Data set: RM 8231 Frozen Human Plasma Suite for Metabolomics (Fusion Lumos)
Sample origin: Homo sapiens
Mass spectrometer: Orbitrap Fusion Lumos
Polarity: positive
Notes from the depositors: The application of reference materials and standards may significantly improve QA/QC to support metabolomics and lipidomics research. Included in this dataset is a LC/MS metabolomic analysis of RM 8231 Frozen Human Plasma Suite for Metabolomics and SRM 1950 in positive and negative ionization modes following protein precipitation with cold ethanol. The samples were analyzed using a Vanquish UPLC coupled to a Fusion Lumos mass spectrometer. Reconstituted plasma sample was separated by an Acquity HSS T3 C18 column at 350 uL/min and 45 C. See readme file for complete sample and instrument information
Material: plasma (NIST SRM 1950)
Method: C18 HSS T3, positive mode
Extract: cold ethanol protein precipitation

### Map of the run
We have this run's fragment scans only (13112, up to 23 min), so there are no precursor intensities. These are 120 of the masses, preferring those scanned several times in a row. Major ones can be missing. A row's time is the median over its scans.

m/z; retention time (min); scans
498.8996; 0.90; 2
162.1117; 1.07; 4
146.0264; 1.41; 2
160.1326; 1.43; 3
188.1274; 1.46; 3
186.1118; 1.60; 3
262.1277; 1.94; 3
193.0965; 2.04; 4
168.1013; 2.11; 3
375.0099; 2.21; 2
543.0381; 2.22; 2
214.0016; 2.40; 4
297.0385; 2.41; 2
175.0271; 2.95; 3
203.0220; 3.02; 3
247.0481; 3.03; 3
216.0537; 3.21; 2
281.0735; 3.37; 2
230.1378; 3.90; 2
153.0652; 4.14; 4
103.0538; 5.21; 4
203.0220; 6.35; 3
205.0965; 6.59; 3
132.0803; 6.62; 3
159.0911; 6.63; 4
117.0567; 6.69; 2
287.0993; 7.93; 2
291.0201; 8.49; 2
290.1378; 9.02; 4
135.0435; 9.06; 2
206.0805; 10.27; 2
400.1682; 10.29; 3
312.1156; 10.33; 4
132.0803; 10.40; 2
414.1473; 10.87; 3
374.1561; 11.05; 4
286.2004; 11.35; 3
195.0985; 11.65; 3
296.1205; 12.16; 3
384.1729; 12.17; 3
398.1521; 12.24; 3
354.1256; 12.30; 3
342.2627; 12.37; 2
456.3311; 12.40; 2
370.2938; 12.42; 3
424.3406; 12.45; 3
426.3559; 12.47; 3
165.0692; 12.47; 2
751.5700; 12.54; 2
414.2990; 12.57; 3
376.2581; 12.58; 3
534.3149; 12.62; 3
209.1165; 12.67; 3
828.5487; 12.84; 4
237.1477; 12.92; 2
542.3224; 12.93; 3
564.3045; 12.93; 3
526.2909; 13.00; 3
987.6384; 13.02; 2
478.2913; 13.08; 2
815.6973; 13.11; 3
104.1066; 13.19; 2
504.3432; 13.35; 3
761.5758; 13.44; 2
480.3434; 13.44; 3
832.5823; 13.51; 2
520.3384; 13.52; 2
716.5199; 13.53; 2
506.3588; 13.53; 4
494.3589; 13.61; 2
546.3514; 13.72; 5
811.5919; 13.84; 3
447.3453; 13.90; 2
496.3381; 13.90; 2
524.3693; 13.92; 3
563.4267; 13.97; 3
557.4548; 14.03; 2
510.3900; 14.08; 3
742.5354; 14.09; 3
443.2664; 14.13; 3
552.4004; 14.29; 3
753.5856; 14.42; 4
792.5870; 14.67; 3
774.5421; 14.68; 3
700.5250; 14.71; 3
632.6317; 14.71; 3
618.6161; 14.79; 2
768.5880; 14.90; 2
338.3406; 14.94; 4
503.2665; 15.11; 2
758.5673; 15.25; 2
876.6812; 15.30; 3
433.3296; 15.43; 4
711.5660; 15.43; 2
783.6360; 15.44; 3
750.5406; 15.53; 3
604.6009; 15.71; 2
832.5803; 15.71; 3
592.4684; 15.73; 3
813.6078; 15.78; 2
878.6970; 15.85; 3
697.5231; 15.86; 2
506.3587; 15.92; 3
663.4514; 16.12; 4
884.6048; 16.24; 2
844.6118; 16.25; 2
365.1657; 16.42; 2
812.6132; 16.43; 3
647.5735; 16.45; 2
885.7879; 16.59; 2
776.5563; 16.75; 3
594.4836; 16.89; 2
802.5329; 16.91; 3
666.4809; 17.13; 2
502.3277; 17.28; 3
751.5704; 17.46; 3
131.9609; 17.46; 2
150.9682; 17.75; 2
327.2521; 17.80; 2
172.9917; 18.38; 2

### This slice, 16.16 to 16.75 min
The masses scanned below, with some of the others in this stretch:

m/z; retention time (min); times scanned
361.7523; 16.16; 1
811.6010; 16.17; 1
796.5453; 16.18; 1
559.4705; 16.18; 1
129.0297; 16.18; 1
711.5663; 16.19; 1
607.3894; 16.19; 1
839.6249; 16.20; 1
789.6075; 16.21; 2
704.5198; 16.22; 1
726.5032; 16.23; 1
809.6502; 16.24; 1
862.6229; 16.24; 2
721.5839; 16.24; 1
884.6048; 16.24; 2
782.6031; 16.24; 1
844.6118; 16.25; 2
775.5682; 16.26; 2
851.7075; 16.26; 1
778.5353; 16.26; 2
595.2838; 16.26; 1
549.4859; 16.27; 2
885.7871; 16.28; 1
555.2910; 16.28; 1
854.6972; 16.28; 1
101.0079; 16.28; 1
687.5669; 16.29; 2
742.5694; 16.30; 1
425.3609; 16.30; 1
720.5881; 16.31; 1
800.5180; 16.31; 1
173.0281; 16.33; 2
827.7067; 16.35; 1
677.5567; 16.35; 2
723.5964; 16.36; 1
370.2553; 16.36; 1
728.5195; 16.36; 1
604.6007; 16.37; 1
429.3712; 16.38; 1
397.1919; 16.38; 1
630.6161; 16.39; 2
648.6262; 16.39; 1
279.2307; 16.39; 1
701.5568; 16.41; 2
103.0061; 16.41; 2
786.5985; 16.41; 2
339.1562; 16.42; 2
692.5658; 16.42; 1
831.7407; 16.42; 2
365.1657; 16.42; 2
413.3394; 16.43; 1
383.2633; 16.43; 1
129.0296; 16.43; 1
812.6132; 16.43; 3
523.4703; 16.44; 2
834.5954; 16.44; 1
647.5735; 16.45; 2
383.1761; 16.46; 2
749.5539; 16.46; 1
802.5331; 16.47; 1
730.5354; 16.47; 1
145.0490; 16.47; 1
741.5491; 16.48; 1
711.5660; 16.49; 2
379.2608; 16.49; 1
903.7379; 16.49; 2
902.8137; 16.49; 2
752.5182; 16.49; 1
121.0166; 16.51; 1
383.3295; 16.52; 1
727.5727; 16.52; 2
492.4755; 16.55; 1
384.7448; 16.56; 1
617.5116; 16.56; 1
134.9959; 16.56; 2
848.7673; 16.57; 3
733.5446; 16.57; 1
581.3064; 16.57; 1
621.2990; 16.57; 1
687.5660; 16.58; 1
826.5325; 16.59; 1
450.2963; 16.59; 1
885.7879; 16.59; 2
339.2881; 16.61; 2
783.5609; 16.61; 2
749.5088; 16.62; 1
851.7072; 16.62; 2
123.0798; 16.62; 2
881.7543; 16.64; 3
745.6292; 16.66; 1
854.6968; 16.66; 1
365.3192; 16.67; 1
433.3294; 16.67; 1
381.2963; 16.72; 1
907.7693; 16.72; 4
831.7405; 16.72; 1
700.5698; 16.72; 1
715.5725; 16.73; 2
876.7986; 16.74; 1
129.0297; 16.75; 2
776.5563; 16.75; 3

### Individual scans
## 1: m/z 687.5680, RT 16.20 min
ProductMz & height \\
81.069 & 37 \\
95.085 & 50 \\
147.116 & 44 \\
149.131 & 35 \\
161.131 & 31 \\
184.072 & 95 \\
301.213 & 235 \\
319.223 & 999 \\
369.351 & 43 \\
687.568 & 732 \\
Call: Ion C45H76NaO3+, likely [M+Na]+ of C45H76O3; structure open. Estimated probability 0.71. Likely class: Steroids and steroid derivatives.
Peak assignments:
  687.568 = C45H76NaO3+ precursor
  319.223 = C18H32NaO3+
  301.213 = C18H30NaO2+
  147.116 = C11H15+
  95.085 = C7H11+

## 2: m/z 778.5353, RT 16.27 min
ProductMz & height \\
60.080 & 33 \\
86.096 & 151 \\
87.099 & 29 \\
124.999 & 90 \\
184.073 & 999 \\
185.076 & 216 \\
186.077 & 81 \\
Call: Fragments are those of a phosphatidylcholine. Mass fits PC 36:6, C44H76NO8P, as [M+H]+.
Peak assignments:
  184.073 = C5H15NO4P+
  124.999 = C2H6O4P+
  86.096 = C5H12N+

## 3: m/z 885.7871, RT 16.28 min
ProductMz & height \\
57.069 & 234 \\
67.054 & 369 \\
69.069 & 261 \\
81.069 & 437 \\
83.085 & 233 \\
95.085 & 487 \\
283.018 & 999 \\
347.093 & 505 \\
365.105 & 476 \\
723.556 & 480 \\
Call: Composition C57H105O6+; not identified further. Estimated probability 0.98. Likely class: Glycerolipids.
Peak assignments:
  95.085 = C7H11+
  83.085 = C6H11+
  81.069 = C6H9+
  69.069 = C5H9+
  67.054 = C5H7+
  57.069 = C4H9+

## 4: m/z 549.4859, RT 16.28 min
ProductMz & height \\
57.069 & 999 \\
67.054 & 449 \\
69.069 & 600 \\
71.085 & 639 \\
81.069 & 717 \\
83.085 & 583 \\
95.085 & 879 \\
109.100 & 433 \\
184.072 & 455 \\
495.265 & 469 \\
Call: Fragments with one fitting formula: 109.100 C8H13+, 95.085 C7H11+, 83.085 C6H11+, 81.069 C6H9+, 71.085 C5H11+, 69.069 C5H9+, 67.054 C5H7+, 57.069 C4H9+.

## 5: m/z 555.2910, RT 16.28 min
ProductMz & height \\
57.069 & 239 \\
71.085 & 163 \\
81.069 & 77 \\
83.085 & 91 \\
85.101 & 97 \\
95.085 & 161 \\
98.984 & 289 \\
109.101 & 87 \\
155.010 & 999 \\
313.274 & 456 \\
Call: A weak lead: LPI 16:0, C25H49O12P, [M+H-H2O]+. Estimated probability 0.66.
Peak assignments:
  155.010 = C3H8O5P+
  109.101 = C8H13+
  98.984 = H4O4P+
  95.085 = C7H11+
  85.101 = C6H13+
  83.085 = C6H11+
  81.069 = C6H9+
  71.085 = C5H11+
  57.069 = C4H9+

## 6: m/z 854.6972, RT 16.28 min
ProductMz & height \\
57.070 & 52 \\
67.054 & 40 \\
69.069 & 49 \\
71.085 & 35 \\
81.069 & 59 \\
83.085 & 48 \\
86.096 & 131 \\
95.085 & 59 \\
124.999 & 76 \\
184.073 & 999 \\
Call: Level 3: PC O-42:3 | C50H96NO7P | [M+H]+.
Peak assignments:
  184.073 = C5H15NO4P+
  124.999 = C2H6O4P+
  95.085 = C7H11+
  86.096 = C5H12N+
  83.085 = C6H11+
  81.069 = C6H9+
  69.069 = C5H9+
  67.054 = C5H7+
  57.070 = C4H9+

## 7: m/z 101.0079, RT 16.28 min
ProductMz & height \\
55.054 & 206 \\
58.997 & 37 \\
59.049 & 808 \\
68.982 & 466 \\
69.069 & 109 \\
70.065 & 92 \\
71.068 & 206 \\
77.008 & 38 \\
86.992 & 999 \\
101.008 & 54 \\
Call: Reads as magnesium adduct ion (MgC2H5O3+). Estimated probability 0.97.

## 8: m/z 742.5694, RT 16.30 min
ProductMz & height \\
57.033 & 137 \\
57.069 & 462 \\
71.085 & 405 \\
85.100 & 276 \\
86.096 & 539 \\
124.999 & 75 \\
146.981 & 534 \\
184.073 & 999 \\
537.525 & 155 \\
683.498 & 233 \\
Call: Tentative composition C40H82NNaO7P+. Estimated probability 0.53.
Peak assignments:
  537.525 = C38H67N+•
  146.981 = C2H5NaO4P+
  86.096 = C5H12N+
  85.100 = C6H13+
  71.085 = C5H11+
  57.069 = C4H9+
  57.033 = C3H5O+

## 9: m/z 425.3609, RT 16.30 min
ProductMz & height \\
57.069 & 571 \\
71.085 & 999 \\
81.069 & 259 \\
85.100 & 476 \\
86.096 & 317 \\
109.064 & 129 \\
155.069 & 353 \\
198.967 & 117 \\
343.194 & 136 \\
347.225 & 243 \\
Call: Fragments with one fitting formula: 155.069 C8H11O3+, 109.064 C7H9O+, 86.096 C5H12N+, 85.100 C6H13+, 81.069 C6H9+, 71.085 C5H11+, 57.069 C4H9+.

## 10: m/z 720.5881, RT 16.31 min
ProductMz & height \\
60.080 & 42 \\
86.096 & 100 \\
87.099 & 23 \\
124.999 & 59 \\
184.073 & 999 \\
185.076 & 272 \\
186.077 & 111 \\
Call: ether phosphatidylcholine; PC O-32:0; C40H82NO7P; [M+H]+.
Peak assignments:
  184.073 = C5H15NO4P+
  124.999 = C2H6O4P+
  86.096 = C5H12N+
  60.080 = C3H10N+

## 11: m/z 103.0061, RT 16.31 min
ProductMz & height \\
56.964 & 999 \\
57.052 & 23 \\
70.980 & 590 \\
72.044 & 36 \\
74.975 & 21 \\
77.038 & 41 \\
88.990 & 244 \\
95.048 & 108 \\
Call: Reads as calcium adduct ion (CaC2H7O2+). Estimated probability 0.87.

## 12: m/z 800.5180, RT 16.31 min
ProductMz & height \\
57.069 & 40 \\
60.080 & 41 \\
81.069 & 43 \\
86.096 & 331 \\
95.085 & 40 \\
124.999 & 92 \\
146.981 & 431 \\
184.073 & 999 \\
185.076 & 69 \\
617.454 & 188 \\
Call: Comes out with scan 2, and the two masses fit one molecule, C44H76NO8P, as [M+H]+ there and [M+Na]+ here. The ion is then C44H76NNaO8P+.
Peak assignments:
  146.981 = C2H5NaO4P+
  86.096 = C5H12N+
  81.069 = C6H9+
  60.080 = C3H10N+

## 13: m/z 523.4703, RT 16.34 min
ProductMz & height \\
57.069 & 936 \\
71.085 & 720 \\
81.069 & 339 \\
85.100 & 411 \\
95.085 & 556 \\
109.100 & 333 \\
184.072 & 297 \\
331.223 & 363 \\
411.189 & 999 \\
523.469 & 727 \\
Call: Composition C33H63O4+; not identified further. Estimated probability 1.00. Likely class: Glycerolipids.
Peak assignments:
  523.469 = C33H63O4+ precursor
  109.100 = C8H13+
  95.085 = C7H11+
  85.100 = C6H13+
  81.069 = C6H9+
  71.085 = C5H11+
  57.069 = C4H9+

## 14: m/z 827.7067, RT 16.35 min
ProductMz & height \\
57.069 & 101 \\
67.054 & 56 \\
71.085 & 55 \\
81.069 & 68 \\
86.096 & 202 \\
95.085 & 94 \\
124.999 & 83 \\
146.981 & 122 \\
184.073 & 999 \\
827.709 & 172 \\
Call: Fragments with one fitting formula: 95.085 C7H11+, 86.096 C5H12N+, 81.069 C6H9+, 71.085 C5H11+, 67.054 C5H7+, 57.069 C4H9+.

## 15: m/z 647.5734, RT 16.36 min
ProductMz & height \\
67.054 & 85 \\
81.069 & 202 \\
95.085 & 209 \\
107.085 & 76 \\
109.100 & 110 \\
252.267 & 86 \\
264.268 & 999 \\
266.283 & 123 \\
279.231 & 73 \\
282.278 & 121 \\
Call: Fragments with one fitting formula: 109.100 C8H13+, 107.085 C8H11+, 95.085 C7H11+, 81.069 C6H9+, 67.054 C5H7+.

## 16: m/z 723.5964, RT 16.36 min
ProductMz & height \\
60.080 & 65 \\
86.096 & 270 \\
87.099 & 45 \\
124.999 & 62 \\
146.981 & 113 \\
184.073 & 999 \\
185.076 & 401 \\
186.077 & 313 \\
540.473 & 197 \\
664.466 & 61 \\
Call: Fragments with one fitting formula: 86.096 C5H12N+, 60.080 C3H10N+.

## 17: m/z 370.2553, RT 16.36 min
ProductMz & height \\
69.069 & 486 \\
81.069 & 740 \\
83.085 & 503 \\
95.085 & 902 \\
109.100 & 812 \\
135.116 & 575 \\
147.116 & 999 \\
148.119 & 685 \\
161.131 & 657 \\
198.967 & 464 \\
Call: Fragments with one fitting formula: 161.131 C12H17+, 147.116 C11H15+, 135.116 C10H15+, 109.100 C8H13+, 95.085 C7H11+, 83.085 C6H11+, 81.069 C6H9+, 69.069 C5H9+.

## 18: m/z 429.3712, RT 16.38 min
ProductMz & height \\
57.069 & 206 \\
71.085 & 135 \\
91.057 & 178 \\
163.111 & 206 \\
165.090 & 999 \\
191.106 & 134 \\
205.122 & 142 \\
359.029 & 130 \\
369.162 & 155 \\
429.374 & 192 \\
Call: Tentative composition C29H49O2+. Estimated probability 0.58.
Possible structures (probability):
  Cc1c(C)c2c(c(C)c1O)C=CC(C)(CCCC(C)CCCC(C)CCCC(C)C)O2 as [M+H]+ 0.14
  Cc1c(C)c2c(c(C)c1O)CCC(C)(CCCC(C)CCCC(C)CCCC(C)(C)O)O2 as [M+H-H2O]+ 0.09
  something else 0.77
Peak assignments:
  429.374 = C29H49O2+ precursor
  191.106 = C12H15O2+
  165.090 = C10H13O2+
  163.111 = C11H15O+
  71.085 = C5H11+
  57.069 = C4H9+

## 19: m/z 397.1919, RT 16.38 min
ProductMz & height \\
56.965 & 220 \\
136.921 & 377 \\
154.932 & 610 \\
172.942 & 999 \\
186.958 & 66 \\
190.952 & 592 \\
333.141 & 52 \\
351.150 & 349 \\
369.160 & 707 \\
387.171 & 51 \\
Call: Mass differences fit C2H4 to 369.160, C2H6O to 351.150.

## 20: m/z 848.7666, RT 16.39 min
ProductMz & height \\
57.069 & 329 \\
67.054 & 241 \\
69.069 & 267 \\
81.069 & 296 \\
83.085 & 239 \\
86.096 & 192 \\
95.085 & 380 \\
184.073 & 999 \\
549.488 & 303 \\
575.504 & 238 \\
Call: Fragments with one fitting formula: 95.085 C7H11+, 86.096 C5H12N+, 83.085 C6H11+, 81.069 C6H9+, 69.069 C5H9+, 67.054 C5H7+, 57.069 C4H9+.

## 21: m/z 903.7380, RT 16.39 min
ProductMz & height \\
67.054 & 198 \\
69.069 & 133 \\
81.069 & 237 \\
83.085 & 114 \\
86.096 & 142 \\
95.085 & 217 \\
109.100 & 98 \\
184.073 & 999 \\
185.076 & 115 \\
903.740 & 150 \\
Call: Fragments with one fitting formula: 109.100 C8H13+, 95.085 C7H11+, 86.096 C5H12N+, 83.085 C6H11+, 81.069 C6H9+, 69.069 C5H9+, 67.054 C5H7+.

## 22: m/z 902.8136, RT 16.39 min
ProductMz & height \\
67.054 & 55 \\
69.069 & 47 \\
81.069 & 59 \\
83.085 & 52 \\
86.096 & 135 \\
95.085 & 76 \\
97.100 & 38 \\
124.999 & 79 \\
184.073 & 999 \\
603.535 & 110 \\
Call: Fragments with one fitting formula: 95.085 C7H11+, 86.096 C5H12N+, 83.085 C6H11+, 81.069 C6H9+, 67.054 C5H7+.

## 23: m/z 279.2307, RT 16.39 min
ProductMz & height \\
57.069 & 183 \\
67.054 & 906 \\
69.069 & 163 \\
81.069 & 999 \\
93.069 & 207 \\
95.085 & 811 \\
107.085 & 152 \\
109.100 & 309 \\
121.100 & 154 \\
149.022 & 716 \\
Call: A weak lead: FA 18:2;O, C18H32O3, [M+H-H2O]+. Estimated probability 0.54.
Peak assignments:
  121.100 = C9H13+
  109.100 = C8H13+
  107.085 = C8H11+
  95.085 = C7H11+
  93.069 = C7H9+
  81.069 = C6H9+
  69.069 = C5H9+
  67.054 = C5H7+
  57.069 = C4H9+

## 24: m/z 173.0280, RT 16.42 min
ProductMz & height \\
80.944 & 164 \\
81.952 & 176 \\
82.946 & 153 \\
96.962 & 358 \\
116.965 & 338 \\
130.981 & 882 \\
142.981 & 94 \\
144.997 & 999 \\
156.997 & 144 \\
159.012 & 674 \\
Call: Reads as inorganic or metal-containing ion. This scan alone may not settle the call. Estimated probability 0.78.

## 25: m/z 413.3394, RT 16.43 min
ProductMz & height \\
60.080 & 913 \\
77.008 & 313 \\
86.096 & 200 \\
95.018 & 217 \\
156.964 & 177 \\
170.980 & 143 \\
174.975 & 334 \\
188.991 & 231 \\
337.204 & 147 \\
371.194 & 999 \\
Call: Fragments with one fitting formula: 86.096 C5H12N+, 60.080 C3H10N+.

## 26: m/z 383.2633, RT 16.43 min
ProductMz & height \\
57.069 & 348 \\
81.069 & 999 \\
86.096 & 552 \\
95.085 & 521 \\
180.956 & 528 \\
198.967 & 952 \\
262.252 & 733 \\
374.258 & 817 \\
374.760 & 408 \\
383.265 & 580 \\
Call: Fragments with one fitting formula: 95.085 C7H11+, 86.096 C5H12N+, 81.069 C6H9+, 57.069 C4H9+.

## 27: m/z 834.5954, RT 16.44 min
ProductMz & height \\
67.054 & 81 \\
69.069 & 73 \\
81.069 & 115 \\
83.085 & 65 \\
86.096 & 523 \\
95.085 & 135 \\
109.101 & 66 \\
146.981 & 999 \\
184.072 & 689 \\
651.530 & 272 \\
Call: Ion C46H86NNaO8P+, likely [M+Na]+ of C46H86NO8P; structure open. Estimated probability 0.83. Likely class: Glycerophospholipids.
Peak assignments:
  146.981 = C2H5NaO4P+
  109.101 = C8H13+
  95.085 = C7H11+
  86.096 = C5H12N+
  83.085 = C6H11+
  81.069 = C6H9+
  69.069 = C5H9+
  67.054 = C5H7+

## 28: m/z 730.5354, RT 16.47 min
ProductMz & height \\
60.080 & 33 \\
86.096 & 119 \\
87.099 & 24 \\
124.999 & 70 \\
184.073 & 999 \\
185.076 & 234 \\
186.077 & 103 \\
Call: PC 32:2, C40H76NO8P, [M+H]+; phosphatidylcholine by its class-specific fragments.
Peak assignments:
  184.073 = C5H15NO4P+
  124.999 = C2H6O4P+
  86.096 = C5H12N+

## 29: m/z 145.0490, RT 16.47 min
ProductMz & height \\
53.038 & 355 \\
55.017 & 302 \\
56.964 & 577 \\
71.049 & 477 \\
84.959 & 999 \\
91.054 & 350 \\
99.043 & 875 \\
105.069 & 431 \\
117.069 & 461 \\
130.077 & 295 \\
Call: Composition C6H9O4+; not identified further.

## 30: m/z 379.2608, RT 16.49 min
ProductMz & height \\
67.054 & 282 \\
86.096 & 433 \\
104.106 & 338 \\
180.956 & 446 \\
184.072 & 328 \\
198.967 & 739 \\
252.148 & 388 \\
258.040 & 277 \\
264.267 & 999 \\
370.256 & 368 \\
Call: Fragments with one fitting formula: 104.106 C5H14NO+, 86.096 C5H12N+, 67.054 C5H7+.

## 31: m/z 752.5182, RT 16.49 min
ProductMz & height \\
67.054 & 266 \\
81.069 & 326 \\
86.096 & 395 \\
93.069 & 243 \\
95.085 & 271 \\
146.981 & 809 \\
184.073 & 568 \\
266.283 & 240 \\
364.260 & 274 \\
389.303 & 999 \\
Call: Elutes with scan 28, and the two masses fit one molecule, C40H76NO8P, as [M+H]+ there and [M+Na]+ here. A weak lead: PC 32:2, C40H76NO8P, [M+Na]+. This scan alone may not settle the call. Estimated probability 0.64.
Peak assignments:
  389.303 = C25H41O3+
  364.260 = C25H34NO+
  266.283 = C18H36N+
  146.981 = C2H5NaO4P+
  95.085 = C7H11+
  93.069 = C7H9+
  86.096 = C5H12N+
  81.069 = C6H9+
  67.054 = C5H7+

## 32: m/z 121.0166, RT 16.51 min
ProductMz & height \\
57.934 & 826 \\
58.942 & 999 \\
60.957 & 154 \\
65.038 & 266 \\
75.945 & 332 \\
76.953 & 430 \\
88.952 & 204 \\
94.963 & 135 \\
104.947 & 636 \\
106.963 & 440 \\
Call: Reads as inorganic or metal-containing ion. Estimated probability 0.80.

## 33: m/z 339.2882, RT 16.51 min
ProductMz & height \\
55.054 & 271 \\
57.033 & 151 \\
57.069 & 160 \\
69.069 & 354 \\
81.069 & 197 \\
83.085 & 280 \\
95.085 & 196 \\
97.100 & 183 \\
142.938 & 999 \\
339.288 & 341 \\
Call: Composition C21H39O3+; not identified further. Estimated probability 0.99. Likely class: Glycerolipids. May be an in-source fragment.
Peak assignments:
  339.288 = C21H39O3+ precursor
  97.100 = C7H13+
  95.085 = C7H11+
  83.085 = C6H11+
  81.069 = C6H9+
  69.069 = C5H9+
  57.069 = C4H9+
  57.033 = C3H5O+
  55.054 = C4H7+

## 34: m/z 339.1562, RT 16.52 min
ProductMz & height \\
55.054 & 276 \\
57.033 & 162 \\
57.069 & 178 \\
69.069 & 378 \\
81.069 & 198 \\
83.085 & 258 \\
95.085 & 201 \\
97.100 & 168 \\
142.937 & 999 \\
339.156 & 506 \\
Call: Fragments with one fitting formula: 97.100 C7H13+, 95.085 C7H11+, 83.085 C6H11+, 81.069 C6H9+, 69.069 C5H9+, 57.069 C4H9+, 57.033 C3H5O+, 55.054 C4H7+. Ranked ion formulas (unconfirmed): C15H32O2PS2+, score 0.11.

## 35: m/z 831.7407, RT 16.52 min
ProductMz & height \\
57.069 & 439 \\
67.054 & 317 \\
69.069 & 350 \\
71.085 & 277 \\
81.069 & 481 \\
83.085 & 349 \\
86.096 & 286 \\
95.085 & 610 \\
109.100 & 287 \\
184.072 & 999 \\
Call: Fragments with one fitting formula: 109.100 C8H13+, 95.085 C7H11+, 86.096 C5H12N+, 83.085 C6H11+, 81.069 C6H9+, 71.085 C5H11+, 69.069 C5H9+, 67.054 C5H7+, 57.069 C4H9+.

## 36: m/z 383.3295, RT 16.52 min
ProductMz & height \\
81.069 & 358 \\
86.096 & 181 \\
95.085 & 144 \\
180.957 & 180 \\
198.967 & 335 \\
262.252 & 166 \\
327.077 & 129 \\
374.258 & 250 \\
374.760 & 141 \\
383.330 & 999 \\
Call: Fragments with one fitting formula: 95.085 C7H11+, 86.096 C5H12N+, 81.069 C6H9+.

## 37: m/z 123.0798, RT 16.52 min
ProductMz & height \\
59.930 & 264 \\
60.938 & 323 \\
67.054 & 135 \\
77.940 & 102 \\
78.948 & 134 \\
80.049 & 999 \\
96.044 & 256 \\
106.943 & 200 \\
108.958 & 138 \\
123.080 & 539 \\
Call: Ion C8H11O+, likely [M+H]+ of C8H10O; structure open. Some main peaks are unassigned, so the spectrum may be mixed.

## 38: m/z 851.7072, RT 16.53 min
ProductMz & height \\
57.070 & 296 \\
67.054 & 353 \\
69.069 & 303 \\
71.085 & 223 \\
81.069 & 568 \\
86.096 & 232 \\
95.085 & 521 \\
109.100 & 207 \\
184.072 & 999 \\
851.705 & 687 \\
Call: Fragments with one fitting formula: 109.100 C8H13+, 95.085 C7H11+, 86.096 C5H12N+, 81.069 C6H9+, 71.085 C5H11+, 69.069 C5H9+, 67.054 C5H7+, 57.070 C4H9+.

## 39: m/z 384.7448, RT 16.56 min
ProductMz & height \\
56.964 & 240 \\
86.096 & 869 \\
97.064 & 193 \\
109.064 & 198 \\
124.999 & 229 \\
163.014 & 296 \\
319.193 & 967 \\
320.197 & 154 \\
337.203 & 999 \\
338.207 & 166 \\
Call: Fragments with one fitting formula: 109.064 C7H9O+, 97.064 C6H9O+, 86.096 C5H12N+.

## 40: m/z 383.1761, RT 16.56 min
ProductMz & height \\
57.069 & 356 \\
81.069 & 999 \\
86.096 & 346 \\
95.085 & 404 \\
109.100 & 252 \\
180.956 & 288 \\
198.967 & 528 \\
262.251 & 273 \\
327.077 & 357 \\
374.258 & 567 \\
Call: Fragments with one fitting formula: 109.100 C8H13+, 95.085 C7H11+, 86.096 C5H12N+, 81.069 C6H9+, 57.069 C4H9+.

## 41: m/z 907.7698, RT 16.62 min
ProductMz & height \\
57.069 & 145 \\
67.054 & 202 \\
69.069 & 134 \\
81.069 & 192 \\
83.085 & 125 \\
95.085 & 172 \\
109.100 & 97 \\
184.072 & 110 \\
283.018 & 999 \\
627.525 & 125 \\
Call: Composition C57H104NaO6+; not identified further. This scan alone may not settle the call.

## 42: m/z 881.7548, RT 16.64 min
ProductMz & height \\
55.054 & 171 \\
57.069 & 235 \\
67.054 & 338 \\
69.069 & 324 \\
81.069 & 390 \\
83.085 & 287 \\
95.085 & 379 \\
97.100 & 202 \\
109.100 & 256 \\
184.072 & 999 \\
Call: Fragments with one fitting formula: 109.100 C8H13+, 97.100 C7H13+, 95.085 C7H11+, 83.085 C6H11+, 81.069 C6H9+, 69.069 C5H9+, 67.054 C5H7+, 57.069 C4H9+, 55.054 C4H7+.

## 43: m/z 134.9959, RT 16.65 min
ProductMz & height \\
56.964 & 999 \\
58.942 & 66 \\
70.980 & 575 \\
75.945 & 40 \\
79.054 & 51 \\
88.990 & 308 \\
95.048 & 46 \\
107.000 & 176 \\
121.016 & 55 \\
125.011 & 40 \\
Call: Reads as calcium adduct ion (CaC2H7O4+). Estimated probability 0.93.

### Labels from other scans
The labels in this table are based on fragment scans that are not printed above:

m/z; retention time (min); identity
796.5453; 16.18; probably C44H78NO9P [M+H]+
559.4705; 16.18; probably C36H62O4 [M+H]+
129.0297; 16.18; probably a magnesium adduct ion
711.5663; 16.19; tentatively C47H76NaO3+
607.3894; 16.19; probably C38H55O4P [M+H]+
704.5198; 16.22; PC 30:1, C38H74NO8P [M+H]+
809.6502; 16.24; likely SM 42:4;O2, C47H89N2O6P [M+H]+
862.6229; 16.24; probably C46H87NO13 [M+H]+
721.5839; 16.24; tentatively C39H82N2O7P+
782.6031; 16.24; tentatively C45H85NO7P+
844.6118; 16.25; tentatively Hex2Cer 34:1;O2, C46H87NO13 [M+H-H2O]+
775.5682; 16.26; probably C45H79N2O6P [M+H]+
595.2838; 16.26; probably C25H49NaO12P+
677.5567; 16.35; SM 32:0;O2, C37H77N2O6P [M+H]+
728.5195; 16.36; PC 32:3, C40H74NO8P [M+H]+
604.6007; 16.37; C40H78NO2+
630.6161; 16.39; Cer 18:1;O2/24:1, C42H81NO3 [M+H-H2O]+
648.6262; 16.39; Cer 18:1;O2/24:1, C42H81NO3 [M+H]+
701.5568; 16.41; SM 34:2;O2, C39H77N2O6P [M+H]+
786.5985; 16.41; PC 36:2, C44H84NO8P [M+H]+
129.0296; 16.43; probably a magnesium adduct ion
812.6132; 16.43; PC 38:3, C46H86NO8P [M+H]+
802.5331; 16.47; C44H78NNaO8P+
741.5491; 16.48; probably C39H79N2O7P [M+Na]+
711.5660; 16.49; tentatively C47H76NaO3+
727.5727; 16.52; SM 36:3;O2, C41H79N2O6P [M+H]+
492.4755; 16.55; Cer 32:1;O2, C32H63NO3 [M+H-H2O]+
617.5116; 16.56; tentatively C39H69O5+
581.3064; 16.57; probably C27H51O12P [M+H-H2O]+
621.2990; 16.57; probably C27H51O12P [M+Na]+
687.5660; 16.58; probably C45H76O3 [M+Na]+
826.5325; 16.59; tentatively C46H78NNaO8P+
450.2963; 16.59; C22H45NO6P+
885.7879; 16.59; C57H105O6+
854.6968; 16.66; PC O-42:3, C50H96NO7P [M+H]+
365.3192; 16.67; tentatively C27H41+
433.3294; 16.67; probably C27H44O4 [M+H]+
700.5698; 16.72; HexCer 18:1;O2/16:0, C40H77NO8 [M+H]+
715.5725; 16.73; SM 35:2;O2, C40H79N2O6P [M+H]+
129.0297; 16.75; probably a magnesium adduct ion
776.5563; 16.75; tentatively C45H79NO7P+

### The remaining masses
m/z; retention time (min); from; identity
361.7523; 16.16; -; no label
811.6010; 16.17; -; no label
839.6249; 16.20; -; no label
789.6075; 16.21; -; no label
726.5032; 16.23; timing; probably [M+Na]+ of the molecule that gives 704.5198 (PC 30:1)
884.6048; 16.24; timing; probably [M+Na]+ of the molecule that gives 862.6229 (C46H87NO13)
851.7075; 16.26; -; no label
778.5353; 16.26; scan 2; PC 36:6, C44H76NO8P [M+H]+
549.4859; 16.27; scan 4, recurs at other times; no label (perhaps background, or a peak's tail)
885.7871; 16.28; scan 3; C57H105O6+
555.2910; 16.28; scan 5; tentatively LPI 16:0, C25H49O12P [M+H-H2O]+
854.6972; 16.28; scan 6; PC O-42:3, C50H96NO7P [M+H]+
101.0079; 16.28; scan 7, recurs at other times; probably a magnesium adduct ion (perhaps background, or a peak's tail)
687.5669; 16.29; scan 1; probably C45H76O3 [M+Na]+
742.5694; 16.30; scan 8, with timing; probably [M+Na]+ of the molecule that gives 720.5881 (PC O-32:0)
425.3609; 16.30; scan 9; no label
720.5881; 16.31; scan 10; PC O-32:0, C40H82NO7P [M+H]+
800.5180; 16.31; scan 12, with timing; probably [M+Na]+ of the molecule that gives 778.5353 (PC 36:6)
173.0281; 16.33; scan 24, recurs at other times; probably an inorganic or metal-containing ion (perhaps background, or a peak's tail)
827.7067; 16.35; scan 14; no label
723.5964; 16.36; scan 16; no label
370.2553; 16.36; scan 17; no label
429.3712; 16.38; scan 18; tentatively C29H49O2+
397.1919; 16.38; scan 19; no label
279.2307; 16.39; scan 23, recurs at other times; tentatively FA 18:2;O, C18H32O3 [M+H-H2O]+ (perhaps background, or a peak's tail)
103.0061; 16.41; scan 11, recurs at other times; probably a calcium adduct ion (perhaps background, or a peak's tail)
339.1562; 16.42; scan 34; no label
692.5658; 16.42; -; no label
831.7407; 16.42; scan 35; no label
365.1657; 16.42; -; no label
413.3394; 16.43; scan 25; no label
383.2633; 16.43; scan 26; no label
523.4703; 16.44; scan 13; C33H63O4+
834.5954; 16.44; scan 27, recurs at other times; probably C46H86NO8P [M+Na]+ (perhaps background, or a peak's tail)
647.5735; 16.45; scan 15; no label
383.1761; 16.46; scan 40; no label
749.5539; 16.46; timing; probably [M+Na]+ of the molecule that gives 727.5727 (SM 36:3;O2)
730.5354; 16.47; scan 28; PC 32:2, C40H76NO8P [M+H]+
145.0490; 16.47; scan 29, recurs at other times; probably C6H9O4+ (perhaps background, or a peak's tail)
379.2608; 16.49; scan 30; no label
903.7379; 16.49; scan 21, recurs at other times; no label (perhaps background, or a peak's tail)
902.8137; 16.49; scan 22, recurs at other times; no label (perhaps background, or a peak's tail)
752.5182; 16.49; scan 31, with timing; probably [M+Na]+ of the molecule that gives 730.5354 (PC 32:2)
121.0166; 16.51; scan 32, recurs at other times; probably an inorganic or metal-containing ion (perhaps background, or a peak's tail)
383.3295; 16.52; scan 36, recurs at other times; no label (perhaps background, or a peak's tail)
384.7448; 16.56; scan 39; no label
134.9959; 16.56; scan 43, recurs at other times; probably a calcium adduct ion (perhaps background, or a peak's tail)
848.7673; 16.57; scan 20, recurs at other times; no label (perhaps background, or a peak's tail)
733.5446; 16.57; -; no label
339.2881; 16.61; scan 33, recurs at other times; C21H39O3+ (perhaps background, or a peak's tail)
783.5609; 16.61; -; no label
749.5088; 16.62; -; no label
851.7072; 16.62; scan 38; no label
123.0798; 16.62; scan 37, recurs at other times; probably C8H10O [M+H]+ (the spectrum may be mixed) (perhaps background, or a peak's tail)
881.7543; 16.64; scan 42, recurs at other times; no label (perhaps background, or a peak's tail)
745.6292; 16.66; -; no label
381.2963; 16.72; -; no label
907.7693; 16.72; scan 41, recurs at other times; probably C57H104NaO6+ (perhaps background, or a peak's tail)
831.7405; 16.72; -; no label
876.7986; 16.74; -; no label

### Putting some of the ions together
- At 16.22 min, 2 masses probably come from one molecule, PC 30:1 (C38H74NO8P): 704.5198 [M+H]+ and 726.5032 [M+Na]+.
- At 16.24 min, 2 masses probably come from one molecule, C46H87NO13: 862.6229 [M+H]+ and 884.6048 [M+Na]+.
- At 16.26 min, 2 masses probably come from one molecule, PC 36:6 (C44H76NO8P): 778.5353 [M+H]+ and 800.5180 [M+Na]+.
- At 16.31 min, 2 masses probably come from one molecule, PC O-32:0 (C40H82NO7P): 720.5881 [M+H]+ and 742.5694 [M+Na]+.
- At 16.47 min, 2 masses probably come from one molecule, PC 32:2 (C40H76NO8P): 730.5354 [M+H]+ and 752.5182 [M+Na]+.
- At 16.52 min, 2 masses probably come from one molecule, SM 36:3;O2 (C41H79N2O6P): 727.5727 [M+H]+ and 749.5539 [M+Na]+.